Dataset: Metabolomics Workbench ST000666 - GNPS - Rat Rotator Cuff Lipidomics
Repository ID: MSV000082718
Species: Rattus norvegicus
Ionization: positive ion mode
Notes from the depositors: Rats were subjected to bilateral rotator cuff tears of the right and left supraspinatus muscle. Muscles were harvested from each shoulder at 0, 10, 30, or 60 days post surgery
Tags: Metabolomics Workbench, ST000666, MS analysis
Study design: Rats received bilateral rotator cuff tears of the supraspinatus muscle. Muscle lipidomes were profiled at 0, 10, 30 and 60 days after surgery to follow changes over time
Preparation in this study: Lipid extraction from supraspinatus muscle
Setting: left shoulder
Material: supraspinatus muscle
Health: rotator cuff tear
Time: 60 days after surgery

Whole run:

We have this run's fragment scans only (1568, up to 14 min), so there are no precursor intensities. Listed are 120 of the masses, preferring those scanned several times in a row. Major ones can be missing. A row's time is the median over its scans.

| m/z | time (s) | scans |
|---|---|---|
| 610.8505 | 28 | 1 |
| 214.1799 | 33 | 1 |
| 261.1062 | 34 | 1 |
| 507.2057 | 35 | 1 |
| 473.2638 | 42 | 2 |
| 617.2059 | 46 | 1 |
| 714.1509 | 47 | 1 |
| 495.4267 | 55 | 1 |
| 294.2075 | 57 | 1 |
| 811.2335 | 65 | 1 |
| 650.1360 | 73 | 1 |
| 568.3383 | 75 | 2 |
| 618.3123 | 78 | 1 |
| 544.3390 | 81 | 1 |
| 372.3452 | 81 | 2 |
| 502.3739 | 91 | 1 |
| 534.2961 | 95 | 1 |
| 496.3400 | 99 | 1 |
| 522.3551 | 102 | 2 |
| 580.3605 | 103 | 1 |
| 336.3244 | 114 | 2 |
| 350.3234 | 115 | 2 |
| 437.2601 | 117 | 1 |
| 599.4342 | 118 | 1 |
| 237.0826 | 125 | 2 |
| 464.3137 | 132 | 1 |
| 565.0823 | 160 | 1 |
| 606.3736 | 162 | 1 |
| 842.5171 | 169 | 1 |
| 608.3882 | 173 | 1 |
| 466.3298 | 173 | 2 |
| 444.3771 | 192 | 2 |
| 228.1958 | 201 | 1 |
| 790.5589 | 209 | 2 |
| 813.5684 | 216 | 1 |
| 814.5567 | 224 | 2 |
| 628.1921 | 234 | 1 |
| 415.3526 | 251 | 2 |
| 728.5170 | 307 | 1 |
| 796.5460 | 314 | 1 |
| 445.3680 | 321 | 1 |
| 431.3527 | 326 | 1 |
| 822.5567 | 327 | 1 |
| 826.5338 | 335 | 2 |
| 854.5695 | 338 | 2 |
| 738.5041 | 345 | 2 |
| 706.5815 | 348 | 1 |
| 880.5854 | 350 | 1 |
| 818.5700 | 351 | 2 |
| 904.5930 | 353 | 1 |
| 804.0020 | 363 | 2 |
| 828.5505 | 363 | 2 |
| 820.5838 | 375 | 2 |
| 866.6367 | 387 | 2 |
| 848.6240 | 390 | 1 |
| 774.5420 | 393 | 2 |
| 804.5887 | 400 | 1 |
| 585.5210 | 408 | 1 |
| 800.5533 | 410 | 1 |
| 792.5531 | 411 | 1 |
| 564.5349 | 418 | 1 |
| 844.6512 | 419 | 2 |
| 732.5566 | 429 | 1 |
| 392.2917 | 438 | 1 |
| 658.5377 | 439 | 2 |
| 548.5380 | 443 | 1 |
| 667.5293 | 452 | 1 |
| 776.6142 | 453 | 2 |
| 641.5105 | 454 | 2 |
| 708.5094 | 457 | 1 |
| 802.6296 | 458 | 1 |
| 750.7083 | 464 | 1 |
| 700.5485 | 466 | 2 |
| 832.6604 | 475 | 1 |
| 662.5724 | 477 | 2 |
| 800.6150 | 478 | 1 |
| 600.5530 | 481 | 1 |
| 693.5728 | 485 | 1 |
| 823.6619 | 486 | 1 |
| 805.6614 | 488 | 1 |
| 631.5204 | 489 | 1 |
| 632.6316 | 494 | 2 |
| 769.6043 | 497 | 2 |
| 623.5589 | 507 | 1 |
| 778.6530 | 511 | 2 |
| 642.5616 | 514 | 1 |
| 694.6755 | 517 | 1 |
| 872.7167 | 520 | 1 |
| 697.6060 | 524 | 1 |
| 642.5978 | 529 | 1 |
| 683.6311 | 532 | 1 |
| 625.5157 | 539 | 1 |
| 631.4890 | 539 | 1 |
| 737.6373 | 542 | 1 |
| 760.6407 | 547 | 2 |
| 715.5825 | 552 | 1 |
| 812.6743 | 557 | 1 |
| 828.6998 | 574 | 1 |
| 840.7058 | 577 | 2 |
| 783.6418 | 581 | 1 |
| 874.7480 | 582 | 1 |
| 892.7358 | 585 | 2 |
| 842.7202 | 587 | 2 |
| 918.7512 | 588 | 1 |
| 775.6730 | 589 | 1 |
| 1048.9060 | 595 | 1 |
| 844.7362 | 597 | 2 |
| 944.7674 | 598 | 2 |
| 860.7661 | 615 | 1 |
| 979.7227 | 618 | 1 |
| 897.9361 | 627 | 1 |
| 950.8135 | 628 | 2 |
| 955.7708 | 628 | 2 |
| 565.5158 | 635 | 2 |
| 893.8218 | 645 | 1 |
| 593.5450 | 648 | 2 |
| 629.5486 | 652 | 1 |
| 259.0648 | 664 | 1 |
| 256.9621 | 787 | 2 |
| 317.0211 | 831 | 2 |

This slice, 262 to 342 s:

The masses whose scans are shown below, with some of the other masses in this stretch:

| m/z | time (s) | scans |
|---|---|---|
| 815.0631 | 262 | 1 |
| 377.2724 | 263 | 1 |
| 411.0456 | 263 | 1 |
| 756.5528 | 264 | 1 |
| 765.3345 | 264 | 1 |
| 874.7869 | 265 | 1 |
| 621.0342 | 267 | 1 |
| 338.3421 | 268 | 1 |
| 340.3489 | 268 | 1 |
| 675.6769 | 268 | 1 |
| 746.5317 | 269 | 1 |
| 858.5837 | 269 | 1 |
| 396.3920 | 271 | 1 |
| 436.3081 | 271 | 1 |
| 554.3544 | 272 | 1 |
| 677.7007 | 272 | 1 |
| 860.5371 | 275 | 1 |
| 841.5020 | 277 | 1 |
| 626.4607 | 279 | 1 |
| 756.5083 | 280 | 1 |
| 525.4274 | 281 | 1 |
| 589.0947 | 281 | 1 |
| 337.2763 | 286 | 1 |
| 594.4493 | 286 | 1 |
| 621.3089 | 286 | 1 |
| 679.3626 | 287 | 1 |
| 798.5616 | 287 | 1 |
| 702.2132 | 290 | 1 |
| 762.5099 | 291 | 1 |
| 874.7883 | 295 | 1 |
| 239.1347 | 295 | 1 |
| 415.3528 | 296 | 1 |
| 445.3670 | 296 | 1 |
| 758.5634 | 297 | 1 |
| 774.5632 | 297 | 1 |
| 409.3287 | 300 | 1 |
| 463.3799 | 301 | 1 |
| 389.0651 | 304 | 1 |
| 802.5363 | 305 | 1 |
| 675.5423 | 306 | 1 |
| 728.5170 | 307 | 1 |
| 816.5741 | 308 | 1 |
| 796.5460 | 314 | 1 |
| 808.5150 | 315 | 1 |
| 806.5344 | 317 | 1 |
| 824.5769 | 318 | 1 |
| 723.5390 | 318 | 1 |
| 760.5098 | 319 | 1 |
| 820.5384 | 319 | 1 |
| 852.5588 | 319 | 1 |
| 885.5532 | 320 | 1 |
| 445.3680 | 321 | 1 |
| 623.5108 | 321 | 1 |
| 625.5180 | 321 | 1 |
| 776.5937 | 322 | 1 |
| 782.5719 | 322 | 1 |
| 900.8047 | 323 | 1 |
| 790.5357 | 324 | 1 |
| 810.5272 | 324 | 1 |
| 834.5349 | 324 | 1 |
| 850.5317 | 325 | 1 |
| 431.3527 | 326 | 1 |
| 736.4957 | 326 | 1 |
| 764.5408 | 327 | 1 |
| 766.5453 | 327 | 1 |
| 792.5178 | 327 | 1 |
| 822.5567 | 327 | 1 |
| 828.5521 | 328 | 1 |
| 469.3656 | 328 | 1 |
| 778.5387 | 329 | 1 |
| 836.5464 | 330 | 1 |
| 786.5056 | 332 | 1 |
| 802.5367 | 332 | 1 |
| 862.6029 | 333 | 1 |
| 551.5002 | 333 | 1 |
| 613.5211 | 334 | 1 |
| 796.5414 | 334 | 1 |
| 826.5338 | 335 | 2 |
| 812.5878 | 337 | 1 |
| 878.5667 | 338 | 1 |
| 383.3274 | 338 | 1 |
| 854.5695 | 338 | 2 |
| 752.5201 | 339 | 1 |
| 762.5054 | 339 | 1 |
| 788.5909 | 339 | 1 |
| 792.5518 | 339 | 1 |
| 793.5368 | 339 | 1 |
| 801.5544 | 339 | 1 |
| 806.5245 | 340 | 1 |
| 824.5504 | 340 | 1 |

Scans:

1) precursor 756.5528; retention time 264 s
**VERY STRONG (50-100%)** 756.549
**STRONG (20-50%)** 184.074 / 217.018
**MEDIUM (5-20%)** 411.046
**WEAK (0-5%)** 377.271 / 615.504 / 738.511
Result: phosphatidylcholine; PC 34:3; C42H78NO8P; [M+H]+. Only the total of carbons and double bonds is known.
Annotated peaks: 184.074 = C5H15NO4P+; 377.271 = C23H37O4+; 756.549 = C42H79NO8P+ precursor

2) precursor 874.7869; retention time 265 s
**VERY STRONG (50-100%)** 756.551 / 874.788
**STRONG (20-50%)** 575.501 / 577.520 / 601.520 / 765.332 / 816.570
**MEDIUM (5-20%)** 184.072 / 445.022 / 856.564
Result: [M+NH4]+ of TG 52:3, C55H100O6 (rule-based lipid annotation). Sum composition; the individual chains are not resolved.
Annotated peaks: 575.501 = C37H67O4+; 577.520 = C37H69O4+; 601.520 = C39H69O4+; 874.788 = C55H104NO6+ precursor

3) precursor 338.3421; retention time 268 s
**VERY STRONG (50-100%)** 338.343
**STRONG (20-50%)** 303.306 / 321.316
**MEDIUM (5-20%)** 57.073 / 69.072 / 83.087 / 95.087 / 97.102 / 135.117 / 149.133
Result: Composition C22H44NO+; not identified further. (p = 1.00).
Annotated peaks: 95.087 = C7H11+; 97.102 = C7H13+; 135.117 = C10H15+; 149.133 = C11H17+; 303.306 = C22H39+ (loss of H2O + NH3); 321.316 = C22H41O+ (loss of NH3); 338.343 = C22H44NO+ precursor

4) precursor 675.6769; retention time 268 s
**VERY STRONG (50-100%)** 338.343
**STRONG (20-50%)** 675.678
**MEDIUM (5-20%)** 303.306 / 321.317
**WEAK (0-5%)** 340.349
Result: Composition C44H87N2O2+; not identified further. (p = 0.98).
Annotated peaks: 303.306 = C22H39+; 321.317 = C22H41O+; 338.343 = C22H44NO+; 675.678 = C44H87N2O2+ precursor

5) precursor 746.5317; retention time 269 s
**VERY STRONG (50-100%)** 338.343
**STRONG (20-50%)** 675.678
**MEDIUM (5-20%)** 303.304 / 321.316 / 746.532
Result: Tentatively the lipid PC 32:2;O (C40H76NO9P, [M+H]+). (p = 0.52).
Annotated peaks: 303.304 = C22H39+; 321.316 = C22H41O+; 338.343 = C22H44NO+; 746.532 = C40H77NO9P+ precursor

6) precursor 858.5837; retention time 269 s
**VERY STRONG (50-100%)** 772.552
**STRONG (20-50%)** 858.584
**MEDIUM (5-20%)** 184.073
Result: C46H85NO11P+; most likely C46H84NO11P as [M+H]+. No structure assigned. (p = 0.74).
Candidates for C46H84NO11P [M+H]+, with the chance of each: CCCCCCCCCCCCCCCCCC(=O)OCC(COP(=O)([O-])OCC[N+](C)(C)C)OC(=O)CCCC=CCC1C2CC(OO2)C1C=CC(O)CCCCC (12%); CCC=CCC(O)C=CC1OC(O)CC(O)C1CC=CCCCC(=O)OC(COCCCCCCCCC=CCCCCCCCC)COP(=O)([O-])OCC[N+](C)(C)C (5%); CCCCCCC=CCCCCCCCCC=COCC(COP(=O)([O-])OCC[N+](C)(C)C)OC(=O)CCCCC(=O)CC1C(O)CC(O)C1C=CC(O)CCCCC (4%); none of these (79%)
Annotated peaks: 184.073 = C5H15NO4P+; 772.552 = C42H79NO9P+ (loss of C4H6O2); 858.584 = C46H85NO11P+ precursor

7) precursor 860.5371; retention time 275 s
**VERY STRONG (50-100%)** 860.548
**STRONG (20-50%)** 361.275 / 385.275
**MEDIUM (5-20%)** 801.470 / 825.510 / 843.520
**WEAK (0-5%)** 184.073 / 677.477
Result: Ion formula probably C48H79NO10P+.
Annotated peaks: 184.073 = C5H15NO4P+; 361.275 = C23H37O3+; 385.275 = C25H37O3+; 801.470 = C45H70O10P+ (loss of C3H9N); 825.510 = C48H74O9P+ (loss of H2O + NH3); 843.520 = C48H76O10P+ (loss of NH3); 860.548 = C48H79NO10P+ precursor

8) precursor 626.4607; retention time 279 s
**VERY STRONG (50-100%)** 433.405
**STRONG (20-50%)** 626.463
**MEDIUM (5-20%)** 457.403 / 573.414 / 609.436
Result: Ion formula probably C35H64NO8+. (p = 0.82).
Annotated peaks: 433.405 = C29H53O2+; 457.403 = C31H53O2+; 573.414 = C35H57O6+ (loss of 2 H2O + NH3); 609.436 = C35H61O8+ (loss of NH3); 626.463 = C35H64NO8+ precursor

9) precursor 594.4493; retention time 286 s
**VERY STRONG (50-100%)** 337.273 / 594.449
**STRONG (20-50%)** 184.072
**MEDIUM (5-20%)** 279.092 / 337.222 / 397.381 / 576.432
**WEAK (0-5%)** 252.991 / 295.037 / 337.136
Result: Tentatively the lipid PC O-23:0 (C31H64NO7P, [M+H]+). (p = 0.66)

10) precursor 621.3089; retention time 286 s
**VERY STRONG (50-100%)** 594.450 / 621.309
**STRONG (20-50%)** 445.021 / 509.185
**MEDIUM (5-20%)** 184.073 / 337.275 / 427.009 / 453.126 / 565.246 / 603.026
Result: Composition C33H51O7P2+; not identified further. A better scan would help confirm this.

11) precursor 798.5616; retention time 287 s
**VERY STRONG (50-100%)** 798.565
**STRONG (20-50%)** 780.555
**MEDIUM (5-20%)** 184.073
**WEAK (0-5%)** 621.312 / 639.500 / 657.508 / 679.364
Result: Tentatively the lipid PC 36:4;O (C44H80NO9P, [M+H]+). A better scan would help confirm this. (p = 0.64).
Annotated peaks: 184.073 = C5H15NO4P+; 780.555 = C44H79NO8P+ (loss of H2O); 798.565 = C44H81NO9P+ precursor

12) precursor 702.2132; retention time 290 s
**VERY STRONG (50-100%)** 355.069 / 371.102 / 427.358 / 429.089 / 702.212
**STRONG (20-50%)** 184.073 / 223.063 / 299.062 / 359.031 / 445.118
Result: Reads as siloxane background ion. (p = 0.95)

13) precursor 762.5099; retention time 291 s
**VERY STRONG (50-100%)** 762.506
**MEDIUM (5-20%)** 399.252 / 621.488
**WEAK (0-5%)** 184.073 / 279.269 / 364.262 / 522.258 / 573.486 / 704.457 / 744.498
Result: Ion formula probably C43H73NO8P+. (p = 0.85).
Annotated peaks: 184.073 = C5H15NO4P+; 279.269 = C19H35O+; 364.262 = C18H39NO4P+; 573.486 = C37H65O4+; 621.488 = C41H65O4+; 744.498 = C43H71NO7P+ (loss of H2O); 762.506 = C43H73NO8P+ precursor

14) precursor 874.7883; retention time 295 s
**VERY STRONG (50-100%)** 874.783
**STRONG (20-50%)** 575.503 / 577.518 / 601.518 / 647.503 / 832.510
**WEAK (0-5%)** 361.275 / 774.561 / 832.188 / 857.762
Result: triacylglycerol; TG 52:3; C55H100O6; [M+NH4]+. Only the total of carbons and double bonds is known.
Annotated peaks: 361.275 = C23H37O3+; 575.503 = C37H67O4+; 577.518 = C37H69O4+; 601.518 = C39H69O4+; 857.762 = C55H101O6+ (loss of NH3); 874.783 = C55H104NO6+ precursor

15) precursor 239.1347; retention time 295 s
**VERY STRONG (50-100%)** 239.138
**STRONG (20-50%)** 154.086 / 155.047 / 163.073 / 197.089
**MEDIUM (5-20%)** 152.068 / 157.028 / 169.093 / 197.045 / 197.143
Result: Neutral losses: C3H6 to 197.089.

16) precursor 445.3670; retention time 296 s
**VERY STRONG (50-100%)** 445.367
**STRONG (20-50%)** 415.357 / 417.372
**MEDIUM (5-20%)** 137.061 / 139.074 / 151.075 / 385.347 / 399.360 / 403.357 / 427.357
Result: Composition C29H49O3+; not identified further. (p = 0.97). Likely class: Prenol lipids.
Annotated peaks: 151.075 = C9H11O2+; 385.347 = C27H45O+ (loss of C2H4O2); 403.357 = C27H47O2+ (loss of C2H2O); 415.357 = C28H47O2+ (loss of CH2O); 417.372 = C28H49O2+ (loss of CO); 427.357 = C29H47O2+ (loss of H2O); 445.367 = C29H49O3+ precursor

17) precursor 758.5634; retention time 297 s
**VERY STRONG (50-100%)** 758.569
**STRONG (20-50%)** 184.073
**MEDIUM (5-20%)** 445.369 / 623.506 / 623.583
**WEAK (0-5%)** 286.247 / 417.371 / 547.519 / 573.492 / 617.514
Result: phosphatidylcholine; PC 34:2; C42H80NO8P; [M+H]+.
Annotated peaks: 184.073 = C5H15NO4P+; 417.371 = C28H49O2+; 445.369 = C29H49O3+; 617.514 = C39H69O5+; 623.506 = C41H67O4+; 758.569 = C42H81NO8P+ precursor

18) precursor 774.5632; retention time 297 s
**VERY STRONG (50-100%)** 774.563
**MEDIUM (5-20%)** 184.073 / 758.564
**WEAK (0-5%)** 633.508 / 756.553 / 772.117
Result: Tentatively the lipid PC 34:2;O (C42H80NO9P, [M+H]+). A better scan would help confirm this. (p = 0.66).
Annotated peaks: 184.073 = C5H15NO4P+; 633.508 = C39H69O6+; 756.553 = C42H79NO8P+ (loss of H2O); 774.563 = C42H81NO9P+ precursor

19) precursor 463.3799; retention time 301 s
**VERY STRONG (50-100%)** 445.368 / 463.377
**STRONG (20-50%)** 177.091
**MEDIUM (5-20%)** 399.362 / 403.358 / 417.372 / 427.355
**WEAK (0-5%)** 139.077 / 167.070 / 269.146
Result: C29H51O4+; most likely C29H50O4 as [M+H]+. No structure assigned. (p = 0.85).
Candidates for C29H50O4 [M+H]+, with the chance of each: CC1=C(C)C(=O)C2(CCC(C)(O)CCCC(C)CCCC(C)CCCC(C)C)OC2(C)C1=O (12%); Alpha-Tocospiro A, CC(=O)C1(O)C(C)=C(C)C(=O)C12CCC(C)(CCCC(C)CCCC(C)CCCC(C)C)O2 (11%); CC1=C(CCC(C)(O)CCCC(C)CCCC(C)CCCC(C)C)C(=O)C2(C)OC2(C)C1=O (11%); CC(=O)C12OC(C)(CCCC(C)CCCC(C)CCCC(C)C)CCC1(O)C(=O)C(C)=C2C (5%); CC1=C2CCC(C)(CCCC(C)CCCC(C)CCCC(C)C)OC23OC3(C)C(C)(O)C1=O (3%); none of these (58%)
Annotated peaks: 139.077 = C8H11O2+; 167.070 = C9H11O3+; 177.091 = C11H13O2+; 399.362 = C28H47O+ (loss of CH2O2 + H2O); 403.358 = C27H47O2+ (loss of C2H4O2); 417.372 = C28H49O2+ (loss of CH2O2); 427.355 = C29H47O2+ (loss of 2 H2O); 445.368 = C29H49O3+ (loss of H2O); 463.377 = C29H51O4+ precursor

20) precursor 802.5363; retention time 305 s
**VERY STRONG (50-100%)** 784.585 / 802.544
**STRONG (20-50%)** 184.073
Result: PC 38:8, C46H76NO8P, [M+H]+; phosphatidylcholine by its class-specific fragments.
Annotated peaks: 184.073 = C5H15NO4P+; 802.544 = C46H77NO8P+ precursor

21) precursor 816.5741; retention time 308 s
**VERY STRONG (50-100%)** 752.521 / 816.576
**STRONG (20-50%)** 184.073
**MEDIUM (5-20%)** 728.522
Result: Tentatively the lipid PC 36:3;O2 (C44H82NO10P, [M+H]+). (p = 0.56).
Annotated peaks: 184.073 = C5H15NO4P+; 728.522 = C40H75NO8P+ (loss of C4H8O2); 752.521 = C42H75NO8P+; 816.576 = C44H83NO10P+ precursor

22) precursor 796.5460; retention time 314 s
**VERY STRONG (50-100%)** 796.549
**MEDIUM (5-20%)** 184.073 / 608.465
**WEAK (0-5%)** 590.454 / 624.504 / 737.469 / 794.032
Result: C44H79NO9P+; most likely C44H78NO9P as [M+H]+. No structure assigned. (p = 0.72).
Annotated peaks: 184.073 = C5H15NO4P+; 590.454 = C32H65NO6P+; 608.465 = C32H67NO7P+; 796.549 = C44H79NO9P+ precursor

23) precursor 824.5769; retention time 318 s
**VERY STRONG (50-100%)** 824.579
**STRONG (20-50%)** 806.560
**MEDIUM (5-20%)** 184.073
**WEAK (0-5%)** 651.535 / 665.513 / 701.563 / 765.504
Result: Ion formula probably C46H83NO9P+.

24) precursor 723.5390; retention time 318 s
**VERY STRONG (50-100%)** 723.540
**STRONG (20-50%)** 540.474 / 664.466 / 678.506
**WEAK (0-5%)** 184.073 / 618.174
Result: C39H77N2NaO6P+; most likely C39H77N2O6P as [M+Na]+. No structure assigned. (p = 0.80).
Annotated peaks: 540.474 = C34H63NNaO2+; 664.466 = C36H68NNaO6P+ (loss of C3H9N); 723.540 = C39H77N2NaO6P+ precursor

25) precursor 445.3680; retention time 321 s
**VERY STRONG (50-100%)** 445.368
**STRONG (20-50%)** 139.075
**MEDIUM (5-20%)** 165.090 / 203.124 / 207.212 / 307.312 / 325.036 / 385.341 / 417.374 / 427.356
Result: Ion formula probably C29H49O3+. A better scan would help confirm this.

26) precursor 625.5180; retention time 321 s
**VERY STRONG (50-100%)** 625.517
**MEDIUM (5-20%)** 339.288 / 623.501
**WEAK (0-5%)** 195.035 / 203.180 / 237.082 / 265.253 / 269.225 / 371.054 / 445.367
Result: Ion formula probably C41H69O4+.
Annotated peaks: 203.180 = C15H23+; 265.253 = C18H33O+; 339.288 = C21H39O3+; 445.367 = C29H49O3+; 625.517 = C41H69O4+ precursor

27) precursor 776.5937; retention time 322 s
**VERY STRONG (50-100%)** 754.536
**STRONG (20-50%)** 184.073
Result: Ion formula probably C46H83NO6P+.

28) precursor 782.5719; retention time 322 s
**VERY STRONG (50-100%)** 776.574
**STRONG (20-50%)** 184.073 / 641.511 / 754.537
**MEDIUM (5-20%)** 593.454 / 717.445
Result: Ion formula probably C44H81NO8P+. A better scan would help confirm this. (p = 0.62).
Annotated peaks: 184.073 = C5H15NO4P+; 593.454 = C32H66O7P+; 641.511 = C34H74O8P+; 754.537 = C42H77NO8P+ (loss of C2H4)

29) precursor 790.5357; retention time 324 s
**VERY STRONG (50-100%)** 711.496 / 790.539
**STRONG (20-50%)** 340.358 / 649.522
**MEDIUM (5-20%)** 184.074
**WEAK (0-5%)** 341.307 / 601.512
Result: Ion formula probably C45H77NO8P+. (p = 0.84).
Annotated peaks: 184.074 = C5H15NO4P+; 340.358 = C22H46NO+; 341.307 = C21H41O3+; 649.522 = C43H69O4+; 711.496 = C40H72O8P+ (loss of C5H5N); 790.539 = C45H77NO8P+ precursor

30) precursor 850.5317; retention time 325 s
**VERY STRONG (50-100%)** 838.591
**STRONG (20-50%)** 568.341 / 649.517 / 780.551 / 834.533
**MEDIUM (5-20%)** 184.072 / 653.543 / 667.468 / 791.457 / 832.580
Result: Ion formula probably C48H78NNaO8P+. This ion alone may not settle the call.

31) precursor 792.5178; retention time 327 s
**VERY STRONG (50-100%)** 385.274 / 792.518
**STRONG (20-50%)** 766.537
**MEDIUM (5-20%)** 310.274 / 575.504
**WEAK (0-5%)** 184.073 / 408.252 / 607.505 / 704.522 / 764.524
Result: Tentatively the lipid PS O-38:7 (C44H74NO9P, [M+H]+). (p = 0.67).
Annotated peaks: 184.073 = C5H15NO4P+; 310.274 = C19H36NO2+; 575.504 = C37H67O4+; 764.524 = C43H75NO8P+ (loss of CO); 792.518 = C44H75NO9P+ precursor

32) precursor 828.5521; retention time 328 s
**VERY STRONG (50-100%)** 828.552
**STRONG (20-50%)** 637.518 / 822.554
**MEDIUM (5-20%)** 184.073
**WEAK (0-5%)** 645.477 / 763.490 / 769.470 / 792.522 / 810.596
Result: phosphatidylcholine; PC 40:9; C48H78NO8P; [M+H]+. Sum composition; the individual chains are not resolved.
Annotated peaks: 184.073 = C5H15NO4P+; 828.552 = C48H79NO8P+ precursor

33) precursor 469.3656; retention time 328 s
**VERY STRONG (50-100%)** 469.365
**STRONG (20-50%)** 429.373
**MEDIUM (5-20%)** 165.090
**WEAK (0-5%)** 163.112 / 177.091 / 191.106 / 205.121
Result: C29H50NaO3+; most likely C29H50O3 as [M+Na]+. No structure assigned. (p = 0.86).
Candidates for C29H50O3 [M+Na]+, with the chance of each: Cc1c(O)c(C)c2c(c1CO)OC(C)(CCCC(C)CCCC(C)CCCC(C)C)CC2 (15%); 13-hydroxy-alpha-tocopherol, Cc1c(C)c2c(c(C)c1O)CCC(C)(CCCC(C)CCCC(C)CCCC(C)CO)O2 (10%); Tocopherylquinone, CC1=C(C)C(=O)C(CCC(C)(O)CCCC(C)CCCC(C)CCCC(C)C)=C(C)C1=O (9%); Cc1c(C)c2c(c(C)c1O)CCC(C)(CCCC(C)CCCC(C)CCCC(C)(C)O)O2 (7%); none of these (59%)
Annotated peaks: 163.112 = C11H15O+; 177.091 = C11H13O2+; 191.106 = C12H15O2+; 205.121 = C11H18NaO2+; 469.365 = C29H50NaO3+ precursor

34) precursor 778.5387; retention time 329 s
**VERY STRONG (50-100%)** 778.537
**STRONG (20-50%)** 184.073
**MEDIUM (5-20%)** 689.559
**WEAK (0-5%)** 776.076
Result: C44H77NO8P+; most likely C44H76NO8P as [M+H]+. No structure assigned. A better scan would help confirm this. (p = 0.78).
Annotated peaks: 184.073 = C5H15NO4P+; 778.537 = C44H77NO8P+ precursor

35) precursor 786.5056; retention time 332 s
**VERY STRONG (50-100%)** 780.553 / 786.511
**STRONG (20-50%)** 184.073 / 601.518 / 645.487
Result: Ion formula probably C45H73NO8P+.

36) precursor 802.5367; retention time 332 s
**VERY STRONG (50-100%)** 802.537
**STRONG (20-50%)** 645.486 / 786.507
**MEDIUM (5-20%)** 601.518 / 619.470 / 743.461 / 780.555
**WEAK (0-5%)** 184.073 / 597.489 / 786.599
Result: Likely the lipid PC 38:8 (C46H76NO8P, [M+H]+). (p = 0.73).
Annotated peaks: 184.073 = C5H15NO4P+; 601.518 = C39H69O4+; 786.507 = C45H73NO8P+ (loss of CH4); 802.537 = C46H77NO8P+ precursor

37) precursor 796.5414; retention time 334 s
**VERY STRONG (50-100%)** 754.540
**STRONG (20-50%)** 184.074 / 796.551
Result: Ion formula probably C44H79NO9P+. (p = 0.61).
Annotated peaks: 184.074 = C5H15NO4P+; 754.540 = C42H77NO8P+ (loss of C2H2O); 796.551 = C44H79NO9P+ precursor

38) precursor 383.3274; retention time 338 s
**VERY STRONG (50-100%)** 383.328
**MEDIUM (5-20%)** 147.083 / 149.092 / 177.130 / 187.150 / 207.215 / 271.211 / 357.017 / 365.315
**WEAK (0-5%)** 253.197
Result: Fragments with one fitting formula: 149.092 C5H13N2O3+.

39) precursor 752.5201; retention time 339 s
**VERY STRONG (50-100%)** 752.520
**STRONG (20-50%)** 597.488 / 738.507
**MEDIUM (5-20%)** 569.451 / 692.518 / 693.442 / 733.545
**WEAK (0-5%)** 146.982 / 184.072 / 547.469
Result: Likely the lipid PC 34:5 (C42H74NO8P, [M+H]+). (p = 0.76).
Annotated peaks: 692.518 = C41H73O6P+•; 738.507 = C41H73NO8P+ (loss of CH2); 752.520 = C42H75NO8P+ precursor

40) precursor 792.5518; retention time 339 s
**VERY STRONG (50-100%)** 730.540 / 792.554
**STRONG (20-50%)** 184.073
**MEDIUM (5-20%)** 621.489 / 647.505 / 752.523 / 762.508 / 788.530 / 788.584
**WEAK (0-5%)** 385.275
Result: Ion formula probably C45H79NO8P+.

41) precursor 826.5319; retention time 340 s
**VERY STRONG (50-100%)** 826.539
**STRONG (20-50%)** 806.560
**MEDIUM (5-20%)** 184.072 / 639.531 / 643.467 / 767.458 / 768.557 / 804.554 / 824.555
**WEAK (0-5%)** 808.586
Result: Ion formula probably C46H78NNaO8P+. A better scan would help confirm this.

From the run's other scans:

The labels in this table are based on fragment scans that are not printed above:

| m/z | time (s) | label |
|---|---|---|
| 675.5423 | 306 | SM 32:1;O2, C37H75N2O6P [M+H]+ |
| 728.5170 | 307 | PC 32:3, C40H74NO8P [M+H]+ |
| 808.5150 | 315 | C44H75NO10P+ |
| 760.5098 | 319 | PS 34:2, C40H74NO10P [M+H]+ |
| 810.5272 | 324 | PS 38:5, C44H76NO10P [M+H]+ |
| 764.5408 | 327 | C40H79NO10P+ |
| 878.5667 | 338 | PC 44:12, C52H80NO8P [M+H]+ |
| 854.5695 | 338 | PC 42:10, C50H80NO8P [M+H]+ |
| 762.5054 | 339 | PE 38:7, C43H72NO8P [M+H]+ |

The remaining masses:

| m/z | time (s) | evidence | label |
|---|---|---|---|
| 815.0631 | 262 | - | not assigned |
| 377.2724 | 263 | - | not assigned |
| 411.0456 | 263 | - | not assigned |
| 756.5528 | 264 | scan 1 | PC 34:3, C42H78NO8P [M+H]+ |
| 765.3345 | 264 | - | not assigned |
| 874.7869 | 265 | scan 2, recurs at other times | TG 52:3, C55H100O6 [M+NH4]+ (perhaps background, or a peak's tail) |
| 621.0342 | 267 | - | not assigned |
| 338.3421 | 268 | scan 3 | C22H44NO+ |
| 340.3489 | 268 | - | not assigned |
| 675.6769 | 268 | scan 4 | C44H87N2O2+ |
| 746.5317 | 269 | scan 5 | tentatively PC 32:2;O, C40H76NO9P [M+H]+ |
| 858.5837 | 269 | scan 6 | probably C46H84NO11P [M+H]+ |
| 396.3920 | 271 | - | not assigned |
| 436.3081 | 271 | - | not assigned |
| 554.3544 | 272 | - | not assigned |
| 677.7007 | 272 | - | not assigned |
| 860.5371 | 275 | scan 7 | tentatively C48H79NO10P+ |
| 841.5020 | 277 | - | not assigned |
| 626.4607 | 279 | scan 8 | tentatively C35H64NO8+ |
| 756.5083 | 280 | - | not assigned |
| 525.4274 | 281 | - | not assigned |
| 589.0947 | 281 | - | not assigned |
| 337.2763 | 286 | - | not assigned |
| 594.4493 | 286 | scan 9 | tentatively PC O-23:0, C31H64NO7P [M+H]+ |
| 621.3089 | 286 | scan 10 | probably C33H51O7P2+ |
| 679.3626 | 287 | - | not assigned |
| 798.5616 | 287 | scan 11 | tentatively PC 36:4;O, C44H80NO9P [M+H]+ |
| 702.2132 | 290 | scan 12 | probably a siloxane background ion |
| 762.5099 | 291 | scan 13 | tentatively C43H73NO8P+ |
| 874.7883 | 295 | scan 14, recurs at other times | TG 52:3, C55H100O6 [M+NH4]+ (perhaps background, or a peak's tail) |
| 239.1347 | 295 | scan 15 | not assigned |
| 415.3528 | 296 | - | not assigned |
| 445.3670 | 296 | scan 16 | C29H49O3+ |
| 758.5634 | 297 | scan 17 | PC 34:2, C42H80NO8P [M+H]+ |
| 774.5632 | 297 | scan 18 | tentatively PC 34:2;O, C42H80NO9P [M+H]+ |
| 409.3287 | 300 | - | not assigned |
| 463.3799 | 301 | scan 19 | probably C29H50O4 [M+H]+ |
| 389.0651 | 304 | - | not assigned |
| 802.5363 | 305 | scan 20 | PC 38:8, C46H76NO8P [M+H]+ |
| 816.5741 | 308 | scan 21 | tentatively PC 36:3;O2, C44H82NO10P [M+H]+ |
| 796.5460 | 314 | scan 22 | probably C44H78NO9P [M+H]+ |
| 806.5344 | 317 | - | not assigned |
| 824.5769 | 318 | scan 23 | tentatively C46H83NO9P+ |
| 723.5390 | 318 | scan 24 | probably C39H77N2O6P [M+Na]+ |
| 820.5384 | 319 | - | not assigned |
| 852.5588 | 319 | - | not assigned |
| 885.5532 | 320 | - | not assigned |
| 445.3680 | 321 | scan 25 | tentatively C29H49O3+ |
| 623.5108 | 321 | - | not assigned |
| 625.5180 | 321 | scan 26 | tentatively C41H69O4+ |
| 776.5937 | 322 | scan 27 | tentatively C46H83NO6P+ |
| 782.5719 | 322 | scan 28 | tentatively C44H81NO8P+ |
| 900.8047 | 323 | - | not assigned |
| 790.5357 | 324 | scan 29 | tentatively C45H77NO8P+ |
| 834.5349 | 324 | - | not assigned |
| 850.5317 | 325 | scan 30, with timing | probably [M+Na]+ of the molecule that gives 828.5521 (PC 40:9) |
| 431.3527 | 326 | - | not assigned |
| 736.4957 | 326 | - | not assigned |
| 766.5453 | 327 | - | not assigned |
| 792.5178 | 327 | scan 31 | tentatively PS O-38:7, C44H74NO9P [M+H]+ |
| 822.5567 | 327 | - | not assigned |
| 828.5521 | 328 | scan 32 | PC 40:9, C48H78NO8P [M+H]+ |
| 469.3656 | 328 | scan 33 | probably C29H50O3 [M+Na]+ |
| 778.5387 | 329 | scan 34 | probably C44H76NO8P [M+H]+ |
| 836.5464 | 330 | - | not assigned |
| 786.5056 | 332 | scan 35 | tentatively C45H73NO8P+ |
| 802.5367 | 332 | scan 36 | likely PC 38:8, C46H76NO8P [M+H]+ |
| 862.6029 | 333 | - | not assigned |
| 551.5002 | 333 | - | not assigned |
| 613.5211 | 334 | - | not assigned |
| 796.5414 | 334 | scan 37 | tentatively C44H79NO9P+ |
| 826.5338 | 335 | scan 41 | tentatively C46H78NNaO8P+ |
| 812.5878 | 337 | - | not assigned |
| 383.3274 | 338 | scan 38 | not assigned |
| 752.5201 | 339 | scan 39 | likely PC 34:5, C42H74NO8P [M+H]+ |
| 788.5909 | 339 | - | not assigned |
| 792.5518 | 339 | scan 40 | tentatively C45H79NO8P+ |
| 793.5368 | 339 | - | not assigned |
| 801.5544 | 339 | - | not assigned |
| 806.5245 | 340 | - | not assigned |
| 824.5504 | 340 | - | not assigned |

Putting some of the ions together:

- At 328 s, 2 masses probably come from one molecule, PC 40:9 (C48H78NO8P): 828.5521 [M+H]+ and 850.5317 [M+Na]+.